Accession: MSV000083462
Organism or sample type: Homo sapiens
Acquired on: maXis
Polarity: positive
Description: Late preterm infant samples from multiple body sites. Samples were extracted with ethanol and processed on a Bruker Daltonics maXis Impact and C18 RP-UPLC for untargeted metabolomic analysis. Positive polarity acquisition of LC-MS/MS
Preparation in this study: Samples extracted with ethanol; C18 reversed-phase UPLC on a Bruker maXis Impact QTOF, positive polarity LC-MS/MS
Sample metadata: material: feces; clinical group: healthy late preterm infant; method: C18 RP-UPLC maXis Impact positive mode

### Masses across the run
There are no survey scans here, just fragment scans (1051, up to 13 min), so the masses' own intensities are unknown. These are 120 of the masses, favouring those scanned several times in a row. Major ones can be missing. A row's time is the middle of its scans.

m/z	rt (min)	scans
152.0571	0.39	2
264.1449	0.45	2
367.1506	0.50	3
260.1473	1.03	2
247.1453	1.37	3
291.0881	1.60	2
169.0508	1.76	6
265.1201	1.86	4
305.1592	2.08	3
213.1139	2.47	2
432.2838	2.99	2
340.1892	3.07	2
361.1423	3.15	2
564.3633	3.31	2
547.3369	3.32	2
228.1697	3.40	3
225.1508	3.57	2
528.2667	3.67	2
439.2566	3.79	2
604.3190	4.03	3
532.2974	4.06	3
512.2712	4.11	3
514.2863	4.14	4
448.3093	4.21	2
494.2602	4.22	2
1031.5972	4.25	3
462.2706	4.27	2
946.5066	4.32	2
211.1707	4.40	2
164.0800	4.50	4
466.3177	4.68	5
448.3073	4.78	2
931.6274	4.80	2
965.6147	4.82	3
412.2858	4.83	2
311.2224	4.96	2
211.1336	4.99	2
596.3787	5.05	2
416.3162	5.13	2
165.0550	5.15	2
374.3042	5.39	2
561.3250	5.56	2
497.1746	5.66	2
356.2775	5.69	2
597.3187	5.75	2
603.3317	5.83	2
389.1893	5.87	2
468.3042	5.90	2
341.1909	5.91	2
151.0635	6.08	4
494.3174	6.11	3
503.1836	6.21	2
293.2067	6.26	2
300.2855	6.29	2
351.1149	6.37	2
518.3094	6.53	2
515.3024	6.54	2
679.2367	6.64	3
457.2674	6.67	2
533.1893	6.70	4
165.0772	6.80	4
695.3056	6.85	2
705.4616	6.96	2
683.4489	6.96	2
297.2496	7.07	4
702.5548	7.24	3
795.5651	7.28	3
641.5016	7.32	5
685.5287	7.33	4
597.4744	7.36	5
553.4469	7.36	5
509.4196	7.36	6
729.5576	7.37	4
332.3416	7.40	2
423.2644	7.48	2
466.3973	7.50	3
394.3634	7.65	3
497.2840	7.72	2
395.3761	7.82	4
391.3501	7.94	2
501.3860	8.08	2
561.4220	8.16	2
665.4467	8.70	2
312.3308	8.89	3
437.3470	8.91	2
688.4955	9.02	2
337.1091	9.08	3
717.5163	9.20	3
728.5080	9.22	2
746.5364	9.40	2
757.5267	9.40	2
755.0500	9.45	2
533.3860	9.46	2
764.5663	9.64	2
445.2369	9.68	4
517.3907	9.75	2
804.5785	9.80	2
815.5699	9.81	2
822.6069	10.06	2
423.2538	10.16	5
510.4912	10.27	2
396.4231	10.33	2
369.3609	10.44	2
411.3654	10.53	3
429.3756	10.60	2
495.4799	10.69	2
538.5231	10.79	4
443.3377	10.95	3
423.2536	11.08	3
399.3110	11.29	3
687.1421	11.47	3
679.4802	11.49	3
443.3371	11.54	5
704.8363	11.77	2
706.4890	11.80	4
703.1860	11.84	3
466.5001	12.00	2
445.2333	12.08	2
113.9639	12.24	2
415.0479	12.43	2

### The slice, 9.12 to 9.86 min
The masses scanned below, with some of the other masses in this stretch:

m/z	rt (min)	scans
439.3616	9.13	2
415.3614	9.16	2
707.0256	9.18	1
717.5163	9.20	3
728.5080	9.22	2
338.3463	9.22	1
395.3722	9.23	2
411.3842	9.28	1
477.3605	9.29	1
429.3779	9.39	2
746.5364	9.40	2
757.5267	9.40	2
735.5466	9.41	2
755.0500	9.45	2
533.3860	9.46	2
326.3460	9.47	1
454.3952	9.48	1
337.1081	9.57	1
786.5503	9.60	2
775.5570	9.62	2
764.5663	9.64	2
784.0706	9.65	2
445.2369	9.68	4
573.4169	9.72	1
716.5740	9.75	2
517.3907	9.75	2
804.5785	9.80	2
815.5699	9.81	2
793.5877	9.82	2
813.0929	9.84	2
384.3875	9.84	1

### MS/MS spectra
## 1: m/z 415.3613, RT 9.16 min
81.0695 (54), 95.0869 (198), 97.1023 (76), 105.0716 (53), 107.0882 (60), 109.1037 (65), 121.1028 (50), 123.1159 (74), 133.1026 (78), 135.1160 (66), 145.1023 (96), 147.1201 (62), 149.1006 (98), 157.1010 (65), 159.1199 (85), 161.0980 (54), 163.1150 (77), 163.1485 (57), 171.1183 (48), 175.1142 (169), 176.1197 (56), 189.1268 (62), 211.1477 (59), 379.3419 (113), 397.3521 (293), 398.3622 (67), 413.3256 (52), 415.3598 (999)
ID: Best ion formula, uncertain: C28H47O2+. Class: Steroids and steroid derivatives.
Peak formulas, by exact mass: 81.0695 = C6H9+; 95.0869 = C7H11+; 97.1023 = C7H13+; 105.0716 = C8H9+; 121.1028 = C9H13+; 123.1159 = C9H15+; 133.1026 = C10H13+; 135.1160 = C10H15+; 145.1023 = C11H13+; 157.1010 = C12H13+; 161.0980 = C11H13O+; 163.1485 = C12H19+; 171.1183 = C13H15+; 175.1142 = C12H15O+; 189.1268 = C13H17O+; 211.1477 = C16H19+; 379.3419 = C28H43+ loss of 2 H2O; 397.3521 = C28H45O+ loss of H2O; 415.3598 = precursor

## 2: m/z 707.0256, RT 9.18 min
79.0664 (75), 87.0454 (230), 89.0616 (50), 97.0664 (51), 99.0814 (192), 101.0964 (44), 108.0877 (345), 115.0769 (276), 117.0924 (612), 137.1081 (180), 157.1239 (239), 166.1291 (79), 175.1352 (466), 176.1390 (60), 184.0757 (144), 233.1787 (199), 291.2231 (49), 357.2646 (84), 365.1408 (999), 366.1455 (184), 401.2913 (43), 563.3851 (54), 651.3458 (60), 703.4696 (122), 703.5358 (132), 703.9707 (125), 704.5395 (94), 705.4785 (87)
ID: By mass alone: 89.0616 C4H9O2+, 87.0454 C4H7O2+. No confident formula. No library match.

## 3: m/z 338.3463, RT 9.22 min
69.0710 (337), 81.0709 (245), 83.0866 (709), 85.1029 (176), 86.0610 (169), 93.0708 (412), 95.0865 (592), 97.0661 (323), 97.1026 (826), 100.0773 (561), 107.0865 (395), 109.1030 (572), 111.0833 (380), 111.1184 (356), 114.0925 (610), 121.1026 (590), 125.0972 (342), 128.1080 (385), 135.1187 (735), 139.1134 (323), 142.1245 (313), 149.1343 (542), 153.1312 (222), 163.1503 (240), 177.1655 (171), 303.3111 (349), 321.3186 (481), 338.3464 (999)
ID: A weak lead: FA 22:1 amide, C22H43NO, [M+H]+.
Peak formulas, by exact mass: 69.0710 = C5H9+; 81.0709 = C6H9+; 83.0866 = C6H11+; 85.1029 = C6H13+; 86.0610 = C4H8NO+; 93.0708 = C7H9+; 95.0865 = C7H11+; 97.0661 = C6H9O+; 97.1026 = C7H13+; 100.0773 = C5H10NO+; 107.0865 = C8H11+; 109.1030 = C8H13+; 111.1184 = C8H15+; 114.0925 = C6H12NO+; 121.1026 = C9H13+; 125.0972 = C8H13O+; 128.1080 = C7H14NO+; 135.1187 = C10H15+; 139.1134 = C9H15O+; 142.1245 = C8H16NO+; 149.1343 = C11H17+; 163.1503 = C12H19+; 177.1655 = C13H21+; 321.3186 = C22H41O+ loss of NH3; 338.3464 = precursor

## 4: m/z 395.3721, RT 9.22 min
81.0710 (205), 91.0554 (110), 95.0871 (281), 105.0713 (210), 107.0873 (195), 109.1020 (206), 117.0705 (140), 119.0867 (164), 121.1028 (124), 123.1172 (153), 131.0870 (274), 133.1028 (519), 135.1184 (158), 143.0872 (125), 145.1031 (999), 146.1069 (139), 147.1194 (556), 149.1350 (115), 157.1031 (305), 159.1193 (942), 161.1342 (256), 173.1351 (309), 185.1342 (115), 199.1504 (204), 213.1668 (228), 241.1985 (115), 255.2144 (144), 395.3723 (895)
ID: Best ion formula, uncertain: C29H47+. Class: Steroids and steroid derivatives.
Peak formulas, by exact mass: 81.0710 = C6H9+; 91.0554 = C7H7+; 95.0871 = C7H11+; 105.0713 = C8H9+; 107.0873 = C8H11+; 109.1020 = C8H13+; 117.0705 = C9H9+; 119.0867 = C9H11+; 121.1028 = C9H13+; 123.1172 = C9H15+; 131.0870 = C10H11+; 133.1028 = C10H13+; 135.1184 = C10H15+; 143.0872 = C11H11+; 145.1031 = C11H13+; 147.1194 = C11H15+; 149.1350 = C11H17+; 157.1031 = C12H13+; 159.1193 = C12H15+; 161.1342 = C12H17+; 173.1351 = C13H17+; 185.1342 = C14H17+; 199.1504 = C15H19+; 213.1668 = C16H21+; 241.1985 = C18H25+; 255.2144 = C19H27+; 395.3723 = precursor
Candidates, with the chance of each: Ikshusterol, CCC(CCC(C)C1CCC2C3C(O)C=C4CC(O)CCC4(C)C3CCC12C)C(C)C as [M+H-2H2O]+ 0.19; Stigmast-4-ene-3,6-diol, CCC(CCC(C)C1CCC2C3CC(O)C4=CC(O)CCC4(C)C3CCC12C)C(C)C as [M+H-2H2O]+ 0.04; CCC(CCC(C)C1CCC2C3C=CC4=CC=CCC4(C)C3CCC12C)C(C)C as [M+H]+ 0.04; other 0.73

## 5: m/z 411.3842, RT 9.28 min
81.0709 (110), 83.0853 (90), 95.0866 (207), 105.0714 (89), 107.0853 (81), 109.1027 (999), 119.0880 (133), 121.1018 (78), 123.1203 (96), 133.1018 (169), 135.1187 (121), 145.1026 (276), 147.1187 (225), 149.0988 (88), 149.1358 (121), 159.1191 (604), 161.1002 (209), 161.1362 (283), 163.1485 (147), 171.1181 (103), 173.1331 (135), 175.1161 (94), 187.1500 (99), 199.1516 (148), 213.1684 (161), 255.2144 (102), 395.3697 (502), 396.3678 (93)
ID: C26H51O3+; most likely C26H50O3 as [M+H]+. No structure assigned. A better scan would help confirm this.
Peak formulas, by exact mass: 81.0709 = C6H9+; 83.0853 = C6H11+; 95.0866 = C7H11+; 105.0714 = C8H9+; 107.0853 = C8H11+; 109.1027 = C8H13+; 119.0880 = C9H11+; 121.1018 = C9H13+; 133.1018 = C10H13+; 135.1187 = C10H15+; 145.1026 = C11H13+; 147.1187 = C11H15+; 149.0988 = C10H13O+; 159.1191 = C12H15+; 163.1485 = C12H19+; 173.1331 = C13H17+; 187.1500 = C14H19+

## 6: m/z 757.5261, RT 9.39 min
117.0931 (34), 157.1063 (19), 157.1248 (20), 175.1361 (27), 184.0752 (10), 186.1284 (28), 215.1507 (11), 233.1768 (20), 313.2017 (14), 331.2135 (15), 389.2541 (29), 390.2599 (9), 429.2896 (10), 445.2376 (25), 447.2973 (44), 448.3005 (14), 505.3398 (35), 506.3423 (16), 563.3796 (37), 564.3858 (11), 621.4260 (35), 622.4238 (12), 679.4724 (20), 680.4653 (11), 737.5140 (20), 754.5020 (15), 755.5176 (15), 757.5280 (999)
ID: Best ion formula, uncertain: C42H75N2NaO6P+. This ion alone may not settle the call.
Peak formulas, by exact mass: 117.0931 = C6H13O2+; 157.1248 = C9H17O2+; 757.5280 = precursor

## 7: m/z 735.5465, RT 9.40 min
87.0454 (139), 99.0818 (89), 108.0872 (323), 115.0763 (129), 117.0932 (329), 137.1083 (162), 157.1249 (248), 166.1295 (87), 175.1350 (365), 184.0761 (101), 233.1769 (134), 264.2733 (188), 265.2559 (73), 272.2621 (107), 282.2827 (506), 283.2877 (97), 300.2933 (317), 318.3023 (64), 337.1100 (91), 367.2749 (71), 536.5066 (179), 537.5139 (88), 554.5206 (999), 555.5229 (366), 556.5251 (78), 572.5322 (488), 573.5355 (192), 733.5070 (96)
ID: Best ion formula, uncertain: C42H76N2O6P+. A better scan would help confirm this.
Peak formulas, by exact mass: 87.0454 = C4H7O2+; 99.0818 = C6H11O+; 115.0763 = C6H11O2+; 117.0932 = C6H13O2+; 157.1249 = C9H17O2+; 265.2559 = C18H33O+; 272.2621 = C16H34NO2+; 282.2827 = C18H36NO+; 300.2933 = C18H38NO2+; 318.3023 = C18H40NO3+; 536.5066 = C34H66NO3+

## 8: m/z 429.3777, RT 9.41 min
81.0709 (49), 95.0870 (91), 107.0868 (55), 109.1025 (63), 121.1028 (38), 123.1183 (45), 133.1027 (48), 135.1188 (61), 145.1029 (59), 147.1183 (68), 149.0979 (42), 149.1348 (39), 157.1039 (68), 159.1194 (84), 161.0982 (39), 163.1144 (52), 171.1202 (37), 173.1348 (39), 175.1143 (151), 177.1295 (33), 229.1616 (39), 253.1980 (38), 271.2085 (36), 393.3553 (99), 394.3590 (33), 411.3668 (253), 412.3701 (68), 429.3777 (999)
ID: [M+H]+ of C29H48O2; a weak lead is CCC(CCC(C)C1CCC2C3C(=O)C=C4CC(O)CCC4(C)C3CCC12C)C(C)C or something close to it. Class: Steroids and steroid derivatives.
Peak formulas, by exact mass: 81.0709 = C6H9+; 95.0870 = C7H11+; 107.0868 = C8H11+; 109.1025 = C8H13+; 121.1028 = C9H13+; 123.1183 = C9H15+; 133.1027 = C10H13+; 135.1188 = C10H15+; 145.1029 = C11H13+; 147.1183 = C11H15+; 149.0979 = C10H13O+; 149.1348 = C11H17+; 157.1039 = C12H13+; 159.1194 = C12H15+; 161.0982 = C11H13O+; 163.1144 = C11H15O+; 173.1348 = C13H17+; 175.1143 = C12H15O+; 177.1295 = C12H17O+; 229.1616 = C16H21O+; 271.2085 = C19H27O+; 393.3553 = C29H45+ loss of 2 H2O; 411.3668 = C29H47O+ loss of H2O; 429.3777 = precursor
Candidates for C29H48O2 [M+H]+, with the chance of each: CCC(CCC(C)C1CCC2C3C(=O)C=C4CC(O)CCC4(C)C3CCC12C)C(C)C 0.24; 6alpha-hydroxystigmast-4-en-3-one, CCC(CCC(C)C1CCC2C3CC(O)C4=CC(=O)CCC4(C)C3CCC12C)C(C)C 0.10; CCC(CCC(C)C1CCC2C3C(C=O)=C4CC(O)CCC4(C)C3CCC12C)C(C)C 0.05; other 0.61

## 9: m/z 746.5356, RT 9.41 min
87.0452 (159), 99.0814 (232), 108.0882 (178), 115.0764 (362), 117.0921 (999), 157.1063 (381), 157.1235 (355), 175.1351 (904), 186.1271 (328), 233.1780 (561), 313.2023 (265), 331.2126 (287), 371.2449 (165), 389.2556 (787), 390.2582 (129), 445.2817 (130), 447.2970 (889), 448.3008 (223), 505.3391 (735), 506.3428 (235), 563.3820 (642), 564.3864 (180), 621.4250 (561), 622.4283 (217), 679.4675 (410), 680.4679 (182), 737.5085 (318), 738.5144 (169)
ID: By mass alone: 87.0452 C4H7O2+. No confident formula. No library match.

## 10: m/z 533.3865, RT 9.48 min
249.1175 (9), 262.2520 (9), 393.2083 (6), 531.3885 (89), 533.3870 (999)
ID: Best ion formula, uncertain: C30H54NaO6+. This ion alone may not settle the call.

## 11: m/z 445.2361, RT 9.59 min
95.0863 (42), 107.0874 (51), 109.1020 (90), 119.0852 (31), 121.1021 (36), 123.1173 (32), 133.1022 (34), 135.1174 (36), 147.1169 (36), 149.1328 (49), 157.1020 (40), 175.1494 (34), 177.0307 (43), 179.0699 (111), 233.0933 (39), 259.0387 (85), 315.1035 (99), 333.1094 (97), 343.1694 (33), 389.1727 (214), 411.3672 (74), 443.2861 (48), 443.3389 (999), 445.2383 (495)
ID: Best ion formula, uncertain: C20H39NaO7P+.

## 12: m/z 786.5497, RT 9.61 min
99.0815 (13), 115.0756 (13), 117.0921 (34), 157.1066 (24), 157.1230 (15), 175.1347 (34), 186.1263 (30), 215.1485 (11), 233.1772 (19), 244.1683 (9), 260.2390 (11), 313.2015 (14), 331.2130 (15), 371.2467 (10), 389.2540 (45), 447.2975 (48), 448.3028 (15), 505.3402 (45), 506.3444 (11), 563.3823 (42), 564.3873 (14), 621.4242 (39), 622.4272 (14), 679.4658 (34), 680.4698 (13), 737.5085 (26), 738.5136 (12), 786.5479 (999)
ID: Best ion formula, uncertain: C44H78NNaO7P+. This ion alone may not settle the call.
Peak formulas, by exact mass: 99.0815 = C6H11O+; 115.0756 = C6H11O2+; 117.0921 = C6H13O2+; 157.1230 = C9H17O2+; 175.1347 = C9H19O3+; 186.1263 = C11H17NNa+; 233.1772 = C12H25O4+; 621.4242 = C34H63NaO6P+; 786.5479 = precursor

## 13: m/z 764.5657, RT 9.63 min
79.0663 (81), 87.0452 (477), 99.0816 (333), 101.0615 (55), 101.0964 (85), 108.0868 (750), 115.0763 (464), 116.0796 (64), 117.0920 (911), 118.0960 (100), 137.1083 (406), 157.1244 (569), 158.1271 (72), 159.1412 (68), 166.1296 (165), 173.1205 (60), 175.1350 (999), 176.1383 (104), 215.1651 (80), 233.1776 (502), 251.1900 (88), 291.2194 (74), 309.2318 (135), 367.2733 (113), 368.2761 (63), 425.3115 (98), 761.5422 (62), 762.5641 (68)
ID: Probably PC O-36:6, C44H78NO7P, as [M+H]+. A better scan would help confirm this.
Peak formulas, by exact mass: 87.0452 = C4H7O2+; 99.0816 = C6H11O+; 101.0615 = C5H9O2+; 101.0964 = C6H13O+; 115.0763 = C6H11O2+; 117.0920 = C6H13O2+; 157.1244 = C9H17O2+; 175.1350 = C9H19O3+; 215.1651 = C12H23O3+; 233.1776 = C12H25O4+; 425.3115 = C28H41O3+

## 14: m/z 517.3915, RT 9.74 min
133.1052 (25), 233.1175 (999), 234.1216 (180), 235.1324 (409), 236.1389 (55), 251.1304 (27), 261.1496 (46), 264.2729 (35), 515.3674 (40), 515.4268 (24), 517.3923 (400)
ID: C30H54NaO5+; most likely C30H54O5 as [M+Na]+. No structure assigned. A better scan would help confirm this.

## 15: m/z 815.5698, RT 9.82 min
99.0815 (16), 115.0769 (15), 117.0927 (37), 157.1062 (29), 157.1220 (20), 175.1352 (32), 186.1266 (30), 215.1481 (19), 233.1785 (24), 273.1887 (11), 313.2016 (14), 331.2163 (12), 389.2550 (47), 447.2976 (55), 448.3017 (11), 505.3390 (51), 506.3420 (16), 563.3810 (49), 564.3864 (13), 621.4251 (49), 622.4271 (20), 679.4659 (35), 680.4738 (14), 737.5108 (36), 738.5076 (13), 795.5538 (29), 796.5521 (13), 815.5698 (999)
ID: Best ion formula, uncertain: C46H81NaO8P+. This ion alone may not settle the call.
Peak formulas, by exact mass: 99.0815 = C6H11O+; 115.0769 = C6H11O2+; 117.0927 = C6H13O2+; 157.1220 = C9H17O2+; 175.1352 = C9H19O3+; 233.1785 = C12H25O4+; 273.1887 = C18H25O2+; 563.3810 = C31H57NaO5P+; 737.5108 = C40H75NaO8P+ loss of C6H6; 815.5698 = precursor

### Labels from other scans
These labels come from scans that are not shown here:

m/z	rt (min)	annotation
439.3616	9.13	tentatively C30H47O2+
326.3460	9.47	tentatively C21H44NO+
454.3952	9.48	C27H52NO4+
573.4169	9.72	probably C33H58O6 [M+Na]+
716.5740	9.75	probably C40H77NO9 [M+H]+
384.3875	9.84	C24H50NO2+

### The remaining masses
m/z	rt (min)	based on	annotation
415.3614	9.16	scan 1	tentatively C28H47O2+
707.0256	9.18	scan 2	unknown
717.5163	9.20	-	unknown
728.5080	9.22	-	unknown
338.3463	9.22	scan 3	tentatively FA 22:1 amide, C22H43NO [M+H]+, usually a lab contaminant
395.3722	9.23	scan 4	tentatively C29H47+
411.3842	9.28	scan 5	probably C26H50O3 [M+H]+
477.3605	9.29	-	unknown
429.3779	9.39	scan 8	tentatively CCC(CCC(C)C1CCC2C3C(=O)C=C4CC(O)CCC4(C)C3CCC12C)C(C)C or an isomer, C29H48O2 [M+H]+
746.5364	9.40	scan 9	unknown
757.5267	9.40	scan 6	tentatively C42H75N2NaO6P+
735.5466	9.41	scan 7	tentatively C42H76N2O6P+
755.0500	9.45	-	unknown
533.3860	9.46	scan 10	tentatively C30H54NaO6+
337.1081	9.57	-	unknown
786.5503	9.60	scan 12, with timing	probably [M+Na]+ of the molecule that gives 764.5663 (likely PC O-36:6)
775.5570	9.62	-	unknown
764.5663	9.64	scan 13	likely PC O-36:6, C44H78NO7P [M+H]+
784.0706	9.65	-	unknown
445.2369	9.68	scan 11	tentatively C20H39NaO7P+
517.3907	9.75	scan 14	probably C30H54O5 [M+Na]+
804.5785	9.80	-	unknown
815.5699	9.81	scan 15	tentatively C46H81NaO8P+
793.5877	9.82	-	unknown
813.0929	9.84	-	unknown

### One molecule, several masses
- At 9.64 min, 2 masses probably come from one molecule, likely PC O-36:6 (C44H78NO7P): 764.5663 [M+H]+ and 786.5503 [M+Na]+.